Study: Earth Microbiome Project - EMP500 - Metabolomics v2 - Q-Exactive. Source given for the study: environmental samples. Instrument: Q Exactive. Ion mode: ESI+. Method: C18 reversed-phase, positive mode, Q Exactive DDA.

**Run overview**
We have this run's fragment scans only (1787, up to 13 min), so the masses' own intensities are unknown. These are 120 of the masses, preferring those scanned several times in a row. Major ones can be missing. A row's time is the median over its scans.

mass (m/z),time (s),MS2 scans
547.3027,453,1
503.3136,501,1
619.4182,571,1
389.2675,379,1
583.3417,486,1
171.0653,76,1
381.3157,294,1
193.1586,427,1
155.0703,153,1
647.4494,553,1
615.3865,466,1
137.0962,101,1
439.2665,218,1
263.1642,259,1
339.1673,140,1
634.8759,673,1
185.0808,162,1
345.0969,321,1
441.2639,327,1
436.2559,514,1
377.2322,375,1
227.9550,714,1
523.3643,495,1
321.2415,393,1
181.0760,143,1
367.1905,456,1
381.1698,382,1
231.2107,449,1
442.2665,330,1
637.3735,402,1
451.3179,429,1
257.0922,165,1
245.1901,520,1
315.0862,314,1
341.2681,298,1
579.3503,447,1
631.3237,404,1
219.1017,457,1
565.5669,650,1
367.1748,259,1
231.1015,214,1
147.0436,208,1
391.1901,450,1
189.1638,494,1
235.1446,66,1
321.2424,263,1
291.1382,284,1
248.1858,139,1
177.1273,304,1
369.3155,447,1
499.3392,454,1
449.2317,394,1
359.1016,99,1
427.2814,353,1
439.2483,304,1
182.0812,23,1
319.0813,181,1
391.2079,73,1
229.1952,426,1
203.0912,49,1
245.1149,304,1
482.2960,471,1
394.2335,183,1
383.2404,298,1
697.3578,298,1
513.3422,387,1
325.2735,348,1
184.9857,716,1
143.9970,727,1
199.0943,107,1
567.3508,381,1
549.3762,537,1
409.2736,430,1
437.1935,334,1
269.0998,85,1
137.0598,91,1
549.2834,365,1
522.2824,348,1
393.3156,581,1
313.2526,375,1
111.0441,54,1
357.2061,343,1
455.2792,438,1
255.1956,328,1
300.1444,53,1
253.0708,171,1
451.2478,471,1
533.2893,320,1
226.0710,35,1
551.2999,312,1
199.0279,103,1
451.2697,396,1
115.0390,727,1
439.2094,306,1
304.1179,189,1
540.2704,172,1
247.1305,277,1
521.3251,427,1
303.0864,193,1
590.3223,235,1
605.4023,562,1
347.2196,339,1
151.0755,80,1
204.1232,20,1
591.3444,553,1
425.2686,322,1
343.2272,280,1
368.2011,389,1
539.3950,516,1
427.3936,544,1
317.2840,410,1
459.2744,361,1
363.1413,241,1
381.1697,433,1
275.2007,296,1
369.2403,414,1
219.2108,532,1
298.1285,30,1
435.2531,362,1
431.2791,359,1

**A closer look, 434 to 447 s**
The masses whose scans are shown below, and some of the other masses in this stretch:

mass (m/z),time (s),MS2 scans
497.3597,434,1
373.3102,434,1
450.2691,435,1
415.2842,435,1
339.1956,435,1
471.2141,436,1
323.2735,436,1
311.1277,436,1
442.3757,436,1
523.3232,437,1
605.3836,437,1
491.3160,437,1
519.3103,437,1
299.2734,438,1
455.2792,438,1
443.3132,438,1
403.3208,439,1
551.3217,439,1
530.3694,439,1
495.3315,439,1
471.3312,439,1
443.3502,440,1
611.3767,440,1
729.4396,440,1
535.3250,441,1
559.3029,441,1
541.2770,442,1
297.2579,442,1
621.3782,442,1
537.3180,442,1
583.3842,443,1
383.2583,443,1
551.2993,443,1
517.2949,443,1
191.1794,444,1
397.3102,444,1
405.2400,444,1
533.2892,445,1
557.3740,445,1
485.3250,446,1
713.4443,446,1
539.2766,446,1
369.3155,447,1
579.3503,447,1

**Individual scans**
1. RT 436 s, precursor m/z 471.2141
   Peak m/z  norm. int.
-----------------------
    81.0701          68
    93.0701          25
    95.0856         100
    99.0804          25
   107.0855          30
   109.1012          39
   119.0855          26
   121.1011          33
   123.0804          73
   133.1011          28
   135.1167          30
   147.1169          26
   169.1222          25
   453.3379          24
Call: Best ion formula, uncertain: C25H36KO6+. (p = 0.59).
Peak formulas, by exact mass: 81.0701 C6H9+ | 93.0701 C7H9+ | 95.0856 C7H11+ | 99.0804 C6H11O+ | 107.0855 C8H11+ | 109.1012 C8H13+ | 119.0855 C9H11+ | 123.0804 C8H11O+ | 147.1169 C11H15+ | 169.1222 C10H17O2+

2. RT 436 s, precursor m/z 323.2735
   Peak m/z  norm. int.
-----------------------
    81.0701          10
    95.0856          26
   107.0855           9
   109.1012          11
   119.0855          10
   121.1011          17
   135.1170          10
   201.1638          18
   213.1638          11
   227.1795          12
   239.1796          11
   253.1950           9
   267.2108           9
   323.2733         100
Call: Ion formula C24H35+; adduct and structure open. (p = 0.94).
Peak formulas, by exact mass: 81.0701 C6H9+ | 95.0856 C7H11+ | 107.0855 C8H11+ | 109.1012 C8H13+ | 119.0855 C9H11+ | 201.1638 C15H21+ | 213.1638 C16H21+ | 227.1795 C17H23+ (loss of C7H12) | 239.1796 C18H23+ (loss of C6H12) | 253.1950 C19H25+ (loss of C5H10) | 267.2108 C20H27+ (loss of C4H8) | 323.2733 C24H35+ (precursor)

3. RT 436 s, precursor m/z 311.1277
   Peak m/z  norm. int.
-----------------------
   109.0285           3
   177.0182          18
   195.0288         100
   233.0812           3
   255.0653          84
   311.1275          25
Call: Ion formula C19H19O4+; adduct and structure open. Possibly formed in the source. (p = 0.96).
Peak formulas, by exact mass: 177.0182 C9H5O4+ | 255.0653 C15H11O4+ (loss of C4H8) | 311.1275 C19H19O4+ (precursor)

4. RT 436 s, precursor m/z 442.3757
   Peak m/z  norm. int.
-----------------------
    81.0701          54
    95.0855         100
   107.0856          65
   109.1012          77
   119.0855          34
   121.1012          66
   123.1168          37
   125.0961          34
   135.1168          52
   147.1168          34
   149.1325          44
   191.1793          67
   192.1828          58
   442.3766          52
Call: Ion formula C30H49O2+; adduct and structure open. (p = 0.98) Class: Prenol lipids. What was isolated is the M+1 isotope of that ion.

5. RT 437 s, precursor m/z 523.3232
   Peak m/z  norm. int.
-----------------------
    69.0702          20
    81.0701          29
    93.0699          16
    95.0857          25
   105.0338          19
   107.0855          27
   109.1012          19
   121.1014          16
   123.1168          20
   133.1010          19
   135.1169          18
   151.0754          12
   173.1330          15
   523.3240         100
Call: By mass alone: 173.1330 C13H17+, 151.0754 C9H11O2+, 123.1168 C9H15+, 109.1012 C8H13+, 107.0855 C8H11+, 95.0857 C7H11+, 93.0699 C7H9+, 81.0701 C6H9+, 69.0702 C5H9+. Formula candidates: C24H47N2O10+, score 0.27. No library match.

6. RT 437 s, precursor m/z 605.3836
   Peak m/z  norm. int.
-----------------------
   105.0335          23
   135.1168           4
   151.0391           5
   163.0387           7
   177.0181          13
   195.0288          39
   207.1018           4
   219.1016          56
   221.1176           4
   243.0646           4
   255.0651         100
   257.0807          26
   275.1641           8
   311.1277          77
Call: C38H53O6+; most likely C38H52O6 as [M+H]+. No structure assigned. (p = 0.83).
Peak formulas, by exact mass: 105.0335 C7H5O+ | 151.0391 C8H7O3+ | 163.0387 C9H7O3+ | 177.0181 C9H5O4+ | 195.0288 C9H7O5+ | 207.1018 C12H15O3+ | 219.1016 C13H15O3+ | 243.0646 C14H11O4+ | 255.0651 C15H11O4+ | 257.0807 C15H13O4+ | 275.1641 C17H23O3+ | 311.1277 C19H19O4+

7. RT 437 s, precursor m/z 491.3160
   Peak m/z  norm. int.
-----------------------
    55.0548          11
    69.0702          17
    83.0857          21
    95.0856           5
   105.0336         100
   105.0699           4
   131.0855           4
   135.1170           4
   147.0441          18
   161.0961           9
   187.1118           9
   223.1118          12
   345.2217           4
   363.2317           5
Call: Best ion formula, uncertain: C32H43O4+. (p = 0.83).
Peak formulas, by exact mass: 55.0548 C4H7+ | 69.0702 C5H9+ | 83.0857 C6H11+ | 95.0856 C7H11+ | 105.0336 C7H5O+ | 131.0855 C10H11+ | 147.0441 C9H7O2+ | 161.0961 C11H13O+ | 187.1118 C13H15O+ | 223.1118 C16H15O+ | 363.2317 C25H31O2+

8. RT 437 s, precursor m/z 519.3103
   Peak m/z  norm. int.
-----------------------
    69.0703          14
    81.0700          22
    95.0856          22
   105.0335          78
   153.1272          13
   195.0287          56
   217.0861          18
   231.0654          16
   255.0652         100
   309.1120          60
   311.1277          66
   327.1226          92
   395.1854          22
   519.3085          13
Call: C33H43O5+; most likely C33H42O5 as [M+H]+. No structure assigned. (p = 0.80).
Peak formulas, by exact mass: 69.0703 C5H9+ | 81.0700 C6H9+ | 95.0856 C7H11+ | 105.0335 C7H5O+ | 153.1272 C10H17O+ | 195.0287 C9H7O5+ | 217.0861 C13H13O3+ | 231.0654 C13H11O4+ | 255.0652 C15H11O4+ | 309.1120 C19H17O4+ | 311.1277 C19H19O4+ | 327.1226 C19H19O5+ | 395.1854 C24H27O5+ | 519.3085 C33H43O5+ (precursor)

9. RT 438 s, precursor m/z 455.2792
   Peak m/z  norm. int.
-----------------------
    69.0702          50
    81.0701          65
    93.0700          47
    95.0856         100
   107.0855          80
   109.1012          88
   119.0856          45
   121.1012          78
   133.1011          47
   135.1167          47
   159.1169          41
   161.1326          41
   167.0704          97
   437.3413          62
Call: Best ion formula, uncertain: C28H39O5+. (p = 0.69).
Peak formulas, by exact mass: 69.0702 C5H9+ | 81.0701 C6H9+ | 93.0700 C7H9+ | 95.0856 C7H11+ | 107.0855 C8H11+ | 109.1012 C8H13+ | 119.0856 C9H11+ | 159.1169 C12H15+ | 161.1326 C12H17+ | 167.0704 C9H11O3+

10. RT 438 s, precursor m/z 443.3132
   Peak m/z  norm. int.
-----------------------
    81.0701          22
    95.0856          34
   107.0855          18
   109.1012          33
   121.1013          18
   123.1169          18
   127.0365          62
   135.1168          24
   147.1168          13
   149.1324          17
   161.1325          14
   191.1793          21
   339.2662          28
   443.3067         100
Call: By mass alone: 161.1325 C12H17+, 149.1324 C11H17+, 147.1168 C11H15+, 123.1169 C9H15+, 109.1012 C8H13+, 107.0855 C8H11+, 95.0856 C7H11+, 81.0701 C6H9+. Formula candidates: C26H44NaO4+, score 0.34. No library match.

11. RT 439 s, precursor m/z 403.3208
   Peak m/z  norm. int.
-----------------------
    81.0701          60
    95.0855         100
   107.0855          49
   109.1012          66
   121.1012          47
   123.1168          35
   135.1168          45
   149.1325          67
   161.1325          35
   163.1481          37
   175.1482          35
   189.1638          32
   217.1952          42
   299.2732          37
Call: Ion formula C26H43O3+; adduct and structure open. (p = 1.00).
Peak formulas, by exact mass: 81.0701 C6H9+ | 95.0855 C7H11+ | 107.0855 C8H11+ | 109.1012 C8H13+ | 123.1168 C9H15+ | 149.1325 C11H17+ | 161.1325 C12H17+ | 163.1481 C12H19+ | 175.1482 C13H19+ | 189.1638 C14H21+ | 217.1952 C16H25+ | 299.2732 C22H35+

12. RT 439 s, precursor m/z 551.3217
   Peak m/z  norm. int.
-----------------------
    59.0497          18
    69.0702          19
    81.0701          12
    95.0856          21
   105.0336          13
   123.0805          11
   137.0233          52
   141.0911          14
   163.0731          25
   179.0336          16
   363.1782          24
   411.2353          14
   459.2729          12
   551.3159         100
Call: By mass alone: 141.0911 C8H13O2+, 123.0805 C8H11O+, 95.0856 C7H11+, 81.0701 C6H9+, 69.0702 C5H9+, 59.0497 C3H7O+. Formula: undetermined. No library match.

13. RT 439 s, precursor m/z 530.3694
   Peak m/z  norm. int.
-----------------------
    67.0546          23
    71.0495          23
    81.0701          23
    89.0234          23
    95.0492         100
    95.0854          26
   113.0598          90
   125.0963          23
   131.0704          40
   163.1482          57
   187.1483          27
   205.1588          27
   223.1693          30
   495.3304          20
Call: C28H52NO8+; most likely C28H48O8 as [M+NH4]+. No structure assigned. (p = 0.97).
Peak formulas, by exact mass: 67.0546 C5H7+ | 71.0495 C4H7O+ | 81.0701 C6H9+ | 89.0234 C3H5O3+ | 95.0492 C6H7O+ | 95.0854 C7H11+ | 113.0598 C6H9O2+ | 125.0963 C8H13O+ | 131.0704 C6H11O3+ | 163.1482 C12H19+ | 187.1483 C14H19+ | 205.1588 C14H21O+ | 223.1693 C14H23O2+ | 495.3304 C28H47O7+ (loss of H2O + NH3)

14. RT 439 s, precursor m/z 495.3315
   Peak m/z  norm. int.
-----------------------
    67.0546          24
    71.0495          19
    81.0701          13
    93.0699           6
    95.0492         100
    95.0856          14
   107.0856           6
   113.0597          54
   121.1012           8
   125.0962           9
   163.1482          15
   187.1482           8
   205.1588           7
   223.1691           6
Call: Comes out with scan 13, and the two masses fit one molecule, C28H48O8, as [M+NH4]+ there and [M+H-H2O]+ here. The ion is then C28H47O7+.
Peak formulas, by exact mass: 67.0546 C5H7+ | 71.0495 C4H7O+ | 81.0701 C6H9+ | 93.0699 C7H9+ | 95.0492 C6H7O+ | 95.0856 C7H11+ | 107.0856 C8H11+ | 113.0597 C6H9O2+ | 125.0962 C8H13O+ | 163.1482 C12H19+ | 187.1482 C14H19+ | 205.1588 C14H21O+ | 223.1691 C14H23O2+

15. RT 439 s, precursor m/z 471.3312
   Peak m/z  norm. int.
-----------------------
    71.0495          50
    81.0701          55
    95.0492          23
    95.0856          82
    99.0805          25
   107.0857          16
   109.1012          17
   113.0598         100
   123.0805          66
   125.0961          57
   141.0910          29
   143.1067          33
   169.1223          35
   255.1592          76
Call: Formula candidates: C26H47O7+, score 0.80. Top candidate: [M+H]+ of C26H46O7. If C26H47O7+: fragments: 255.1592 C14H23O4+, 169.1223 C10H17O2+, 143.1067 C8H15O2+, 141.0910 C8H13O2+, 125.0961 C8H13O+, 123.0805 C8H11O+, 113.0598 C6H9O2+, 109.1012 C8H13+, 107.0857 C8H11+, 99.0805 C6H11O+, 95.0856 C7H11+, 95.0492 C6H7O+, 81.0701 C6H9+, 71.0495 C4H7O+. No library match.

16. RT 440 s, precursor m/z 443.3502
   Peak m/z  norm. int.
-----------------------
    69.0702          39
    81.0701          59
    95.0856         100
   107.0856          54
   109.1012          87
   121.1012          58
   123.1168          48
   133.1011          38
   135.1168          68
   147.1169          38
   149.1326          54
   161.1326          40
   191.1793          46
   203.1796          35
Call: C29H47O3+; most likely C29H46O3 as [M+H]+. No structure assigned. (p = 0.84).
Peak formulas, by exact mass: 69.0702 C5H9+ | 81.0701 C6H9+ | 95.0856 C7H11+ | 107.0856 C8H11+ | 109.1012 C8H13+ | 123.1168 C9H15+ | 147.1169 C11H15+ | 149.1326 C11H17+ | 161.1326 C12H17+ | 191.1793 C14H23+ | 203.1796 C15H23+

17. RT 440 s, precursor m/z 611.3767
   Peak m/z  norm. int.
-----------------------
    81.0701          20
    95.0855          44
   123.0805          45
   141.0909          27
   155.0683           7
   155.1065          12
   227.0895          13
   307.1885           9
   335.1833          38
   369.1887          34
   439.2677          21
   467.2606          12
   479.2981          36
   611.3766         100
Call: By mass alone: 155.1065 C9H15O2+, 141.0909 C8H13O2+, 123.0805 C8H11O+, 95.0855 C7H11+, 81.0701 C6H9+. Formula candidates: C31H56NaO10+, score 0.38. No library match.

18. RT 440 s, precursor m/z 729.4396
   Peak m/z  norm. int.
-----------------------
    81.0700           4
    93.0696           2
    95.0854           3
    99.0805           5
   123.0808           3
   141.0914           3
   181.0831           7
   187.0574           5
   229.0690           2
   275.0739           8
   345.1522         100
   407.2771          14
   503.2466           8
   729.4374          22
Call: Formula: undetermined. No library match.

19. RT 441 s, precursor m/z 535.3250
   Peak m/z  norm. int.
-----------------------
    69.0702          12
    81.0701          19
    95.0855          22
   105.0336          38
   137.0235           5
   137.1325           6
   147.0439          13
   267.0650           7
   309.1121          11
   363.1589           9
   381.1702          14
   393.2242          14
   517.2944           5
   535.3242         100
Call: Elutes with scan 13, and together they fit one molecule, C28H48O8, as [M+NH4]+ there and [M+Na]+ here. That would make the ion C28H48NaO8+.
Peak formulas, by exact mass: 69.0702 C5H9+ | 81.0701 C6H9+ | 95.0855 C7H11+ | 105.0336 C7H5O+ | 137.0235 C7H5O3+ | 137.1325 C10H17+ | 147.0439 C9H7O2+ | 393.2242 C20H34NaO6+ | 535.3242 C28H48NaO8+ (precursor)

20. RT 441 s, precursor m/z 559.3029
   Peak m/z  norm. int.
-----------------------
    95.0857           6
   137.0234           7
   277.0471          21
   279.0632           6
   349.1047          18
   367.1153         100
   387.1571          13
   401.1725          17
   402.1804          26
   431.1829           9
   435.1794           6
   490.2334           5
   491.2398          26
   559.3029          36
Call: Best ion formula, uncertain: C33H44NaO6+. Another ion of the same compound would help confirm this. (p = 0.77).
Peak formulas, by exact mass: 95.0857 C7H11+ | 137.0234 C7H5O3+ | 277.0471 C15H10NaO4+ | 279.0632 C15H12NaO4+ | 349.1047 C19H18NaO5+ | 367.1153 C19H20NaO6+ | 387.1571 C23H24NaO4+ | 401.1725 C24H26NaO4+ | 402.1804 C24H27NaO4+• | 431.1829 C25H28NaO5+ | 491.2398 C28H36NaO6+ (loss of C5H8) | 559.3029 C33H44NaO6+ (precursor)

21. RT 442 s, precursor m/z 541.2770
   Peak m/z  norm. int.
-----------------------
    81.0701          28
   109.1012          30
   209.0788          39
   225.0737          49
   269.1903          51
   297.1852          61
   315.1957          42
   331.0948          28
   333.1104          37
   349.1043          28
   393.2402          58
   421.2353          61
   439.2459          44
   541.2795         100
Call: Best ion formula, uncertain: C29H42NaO8+. (p = 0.83).
Peak formulas, by exact mass: 81.0701 C6H9+ | 109.1012 C8H13+ | 209.0788 C9H14NaO4+ | 225.0737 C9H14NaO5+ | 269.1903 C19H25O+ | 297.1852 C20H25O2+ | 315.1957 C20H27O3+ | 393.2402 C24H34NaO3+ | 421.2353 C25H34NaO4+ | 439.2459 C25H36NaO5+ | 541.2795 C29H42NaO8+ (precursor)

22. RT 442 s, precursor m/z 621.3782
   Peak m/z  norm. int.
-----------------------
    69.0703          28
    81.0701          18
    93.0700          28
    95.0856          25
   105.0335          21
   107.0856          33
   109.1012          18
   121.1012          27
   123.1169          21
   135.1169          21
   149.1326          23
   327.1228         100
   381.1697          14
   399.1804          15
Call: C38H53O7+; most likely C38H52O7 as [M+H]+. No structure assigned. (p = 0.81).
Peak formulas, by exact mass: 69.0703 C5H9+ | 81.0701 C6H9+ | 93.0700 C7H9+ | 95.0856 C7H11+ | 105.0335 C7H5O+ | 107.0856 C8H11+ | 109.1012 C8H13+ | 123.1169 C9H15+ | 149.1326 C11H17+ | 327.1228 C19H19O5+ | 381.1697 C23H25O5+ | 399.1804 C23H27O6+

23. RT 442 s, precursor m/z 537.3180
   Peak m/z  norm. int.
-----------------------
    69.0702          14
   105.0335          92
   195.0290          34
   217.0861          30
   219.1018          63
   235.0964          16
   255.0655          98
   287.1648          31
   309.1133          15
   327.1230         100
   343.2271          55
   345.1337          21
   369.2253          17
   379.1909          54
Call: Best ion formula, uncertain: C24H51NaO9P+. Another ion of the same compound would help confirm this.

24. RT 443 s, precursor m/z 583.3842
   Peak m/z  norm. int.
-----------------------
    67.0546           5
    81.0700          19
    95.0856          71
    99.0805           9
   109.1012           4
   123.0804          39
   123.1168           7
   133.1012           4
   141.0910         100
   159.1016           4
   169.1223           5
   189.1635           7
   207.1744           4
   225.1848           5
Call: Ion formula C32H55O9+; adduct and structure open. (p = 0.98).
Peak formulas, by exact mass: 67.0546 C5H7+ | 81.0700 C6H9+ | 95.0856 C7H11+ | 99.0805 C6H11O+ | 109.1012 C8H13+ | 123.0804 C8H11O+ | 123.1168 C9H15+ | 141.0910 C8H13O2+ | 169.1223 C10H17O2+ | 189.1635 C14H21+ | 207.1744 C14H23O+ | 225.1848 C14H25O2+

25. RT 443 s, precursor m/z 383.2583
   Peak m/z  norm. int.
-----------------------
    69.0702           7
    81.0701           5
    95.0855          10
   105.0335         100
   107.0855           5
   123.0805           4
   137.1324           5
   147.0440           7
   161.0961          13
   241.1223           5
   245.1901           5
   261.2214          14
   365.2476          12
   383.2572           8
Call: Ion formula C25H35O3+; adduct and structure open. (p = 0.99).
Peak formulas, by exact mass: 69.0702 C5H9+ | 81.0701 C6H9+ | 95.0855 C7H11+ | 105.0335 C7H5O+ | 107.0855 C8H11+ | 123.0805 C8H11O+ | 137.1324 C10H17+ | 147.0440 C9H7O2+ | 161.0961 C11H13O+ | 241.1223 C16H17O2+ | 245.1901 C17H25O+ | 261.2214 C18H29O+ | 365.2476 C25H33O2+ (loss of H2O) | 383.2572 C25H35O3+ (precursor)

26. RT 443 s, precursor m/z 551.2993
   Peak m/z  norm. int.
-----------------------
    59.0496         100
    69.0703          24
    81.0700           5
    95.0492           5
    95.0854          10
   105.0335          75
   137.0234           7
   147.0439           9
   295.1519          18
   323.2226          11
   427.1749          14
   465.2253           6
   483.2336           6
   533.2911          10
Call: Comes out with scan 13, and together they fit one molecule, C28H48O8, as [M+NH4]+ there and [M+K]+ here. From this scan alone: Best ion formula, uncertain: C33H43O7+. Another ion of the same compound would help confirm this. (p = 0.61).
Peak formulas, by exact mass: 59.0496 C3H7O+ | 69.0703 C5H9+ | 81.0700 C6H9+ | 95.0492 C6H7O+ | 95.0854 C7H11+ | 105.0335 C7H5O+ | 137.0234 C7H5O3+ | 147.0439 C9H7O2+ | 323.2226 C19H31O4+ | 427.1749 C24H27O7+ | 533.2911 C33H41O6+ (loss of H2O)

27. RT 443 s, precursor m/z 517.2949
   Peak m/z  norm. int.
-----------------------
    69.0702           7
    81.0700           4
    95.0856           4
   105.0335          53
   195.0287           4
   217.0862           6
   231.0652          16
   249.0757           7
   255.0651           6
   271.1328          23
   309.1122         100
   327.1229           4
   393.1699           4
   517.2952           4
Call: C33H41O5+; most likely C33H40O5 as [M+H]+. No structure assigned. (p = 0.80).
Peak formulas, by exact mass: 69.0702 C5H9+ | 81.0700 C6H9+ | 95.0856 C7H11+ | 105.0335 C7H5O+ | 195.0287 C9H7O5+ | 217.0862 C13H13O3+ | 231.0652 C13H11O4+ | 249.0757 C13H13O5+ | 255.0651 C15H11O4+ | 271.1328 C17H19O3+ | 309.1122 C19H17O4+ | 327.1229 C19H19O5+ | 517.2952 C33H41O5+ (precursor)

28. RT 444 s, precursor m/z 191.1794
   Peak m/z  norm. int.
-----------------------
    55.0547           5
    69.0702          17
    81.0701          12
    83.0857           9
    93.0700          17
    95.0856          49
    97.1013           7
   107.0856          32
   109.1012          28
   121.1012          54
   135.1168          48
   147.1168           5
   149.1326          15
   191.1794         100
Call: Ion formula C14H23+; adduct and structure open. (p = 1.00).
Peak formulas, by exact mass: 55.0547 C4H7+ | 69.0702 C5H9+ | 81.0701 C6H9+ | 83.0857 C6H11+ | 93.0700 C7H9+ (loss of C7H14) | 95.0856 C7H11+ (loss of C7H12) | 97.1013 C7H13+ (loss of C7H10) | 107.0856 C8H11+ (loss of C6H12) | 109.1012 C8H13+ (loss of C6H10) | 147.1168 C11H15+ (loss of C3H8) | 149.1326 C11H17+ (loss of C3H6) | 191.1794 C14H23+ (precursor)

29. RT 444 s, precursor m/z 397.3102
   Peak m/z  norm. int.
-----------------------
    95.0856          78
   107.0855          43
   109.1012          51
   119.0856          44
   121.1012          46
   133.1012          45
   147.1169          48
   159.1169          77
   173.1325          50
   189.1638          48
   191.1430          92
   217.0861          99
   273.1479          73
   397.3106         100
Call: Ion formula C27H41O2+; adduct and structure open. (p = 0.98).
Peak formulas, by exact mass: 95.0856 C7H11+ | 107.0855 C8H11+ | 109.1012 C8H13+ | 119.0856 C9H11+ | 147.1169 C11H15+ | 159.1169 C12H15+ | 173.1325 C13H17+ | 189.1638 C14H21+ | 191.1430 C13H19O+ | 397.3106 C27H41O2+ (precursor)

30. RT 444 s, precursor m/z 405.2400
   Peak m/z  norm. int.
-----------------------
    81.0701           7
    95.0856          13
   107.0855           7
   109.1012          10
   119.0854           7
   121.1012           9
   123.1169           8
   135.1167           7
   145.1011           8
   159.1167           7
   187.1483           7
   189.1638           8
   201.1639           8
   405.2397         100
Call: Ion formula C25H34NaO3+; adduct and structure open. Another ion of the same compound would help confirm this. (p = 0.97).
Peak formulas, by exact mass: 81.0701 C6H9+ | 95.0856 C7H11+ | 107.0855 C8H11+ | 109.1012 C8H13+ | 119.0854 C9H11+ | 123.1169 C9H15+ | 145.1011 C11H13+ | 159.1167 C12H15+ | 187.1483 C14H19+ | 189.1638 C14H21+ | 201.1639 C15H21+ | 405.2397 C25H34NaO3+ (precursor)

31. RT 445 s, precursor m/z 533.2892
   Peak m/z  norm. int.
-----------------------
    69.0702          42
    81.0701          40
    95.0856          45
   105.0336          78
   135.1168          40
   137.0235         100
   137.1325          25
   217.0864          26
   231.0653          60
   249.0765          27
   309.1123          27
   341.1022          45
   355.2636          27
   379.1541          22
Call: Best ion formula, uncertain: C33H41O6+. (p = 0.77). Class: Prenol lipids.
Peak formulas, by exact mass: 69.0702 C5H9+ | 81.0701 C6H9+ | 95.0856 C7H11+ | 105.0336 C7H5O+ | 137.0235 C7H5O3+ | 137.1325 C10H17+ | 217.0864 C13H13O3+ | 231.0653 C13H11O4+ | 249.0765 C13H13O5+ | 309.1123 C19H17O4+ | 341.1022 C19H17O6+ | 355.2636 C24H35O2+ | 379.1541 C23H23O5+

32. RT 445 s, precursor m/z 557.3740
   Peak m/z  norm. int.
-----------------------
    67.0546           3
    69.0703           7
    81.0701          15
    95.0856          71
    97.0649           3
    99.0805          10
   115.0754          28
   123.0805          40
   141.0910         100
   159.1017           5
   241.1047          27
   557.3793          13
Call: By mass alone: 141.0910 C8H13O2+, 123.0805 C8H11O+, 115.0754 C6H11O2+, 99.0805 C6H11O+, 95.0856 C7H11+, 81.0701 C6H9+, 69.0703 C5H9+. Formula candidates: C28H53N4O5S+, score 0.08. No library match.

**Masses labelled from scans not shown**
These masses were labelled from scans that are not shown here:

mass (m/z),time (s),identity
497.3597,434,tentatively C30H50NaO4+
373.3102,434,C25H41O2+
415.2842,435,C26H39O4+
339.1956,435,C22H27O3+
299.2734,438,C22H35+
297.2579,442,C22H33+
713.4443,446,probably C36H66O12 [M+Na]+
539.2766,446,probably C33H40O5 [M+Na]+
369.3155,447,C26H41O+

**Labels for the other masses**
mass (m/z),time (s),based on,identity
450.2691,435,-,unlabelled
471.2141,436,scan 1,tentatively C25H36KO6+
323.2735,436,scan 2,C24H35+
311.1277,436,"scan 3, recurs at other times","probably C19H19O4+ (perhaps background, or a peak's tail)"
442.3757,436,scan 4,perhaps an isotope peak of C30H49O2+
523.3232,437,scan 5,unlabelled
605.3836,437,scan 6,probably C38H52O6 [M+H]+
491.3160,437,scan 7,tentatively C32H43O4+
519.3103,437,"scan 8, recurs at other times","probably C33H42O5 [M+H]+ (perhaps background, or a peak's tail)"
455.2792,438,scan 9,tentatively C28H39O5+
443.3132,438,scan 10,unlabelled
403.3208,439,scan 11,C26H43O3+
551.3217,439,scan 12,unlabelled
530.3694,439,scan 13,probably C28H48O8 [M+NH4]+
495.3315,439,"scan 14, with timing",probably [M+H-H2O]+ of the molecule that gives 530.3694 (C28H48O8)
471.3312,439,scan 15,unlabelled
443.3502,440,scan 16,probably C29H46O3 [M+H]+
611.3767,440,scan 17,unlabelled
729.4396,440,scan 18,unlabelled
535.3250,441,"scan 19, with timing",probably [M+Na]+ of the molecule that gives 530.3694 (C28H48O8)
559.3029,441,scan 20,tentatively C33H44NaO6+
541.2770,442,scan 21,tentatively C29H42NaO8+
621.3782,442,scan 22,probably C38H52O7 [M+H]+
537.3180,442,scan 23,tentatively C24H51NaO9P+
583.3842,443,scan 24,C32H55O9+
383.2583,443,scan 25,C25H35O3+
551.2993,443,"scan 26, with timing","tentatively C33H43O7+, though it may just be [M+K]+ of the molecule that gives 530.3694 (C28H48O8)"
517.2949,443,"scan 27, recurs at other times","probably C33H40O5 [M+H]+ (perhaps background, or a peak's tail)"
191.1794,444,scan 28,C14H23+
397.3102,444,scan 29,C27H41O2+
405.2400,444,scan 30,probably C25H34NaO3+
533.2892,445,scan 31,tentatively C33H41O6+
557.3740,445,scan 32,unlabelled
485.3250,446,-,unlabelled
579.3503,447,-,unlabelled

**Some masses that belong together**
- At 439 s, 3 masses probably come from one molecule, C28H48O8: 530.3694 [M+NH4]+, 535.3250 [M+Na]+ and 495.3315 [M+H-H2O]+.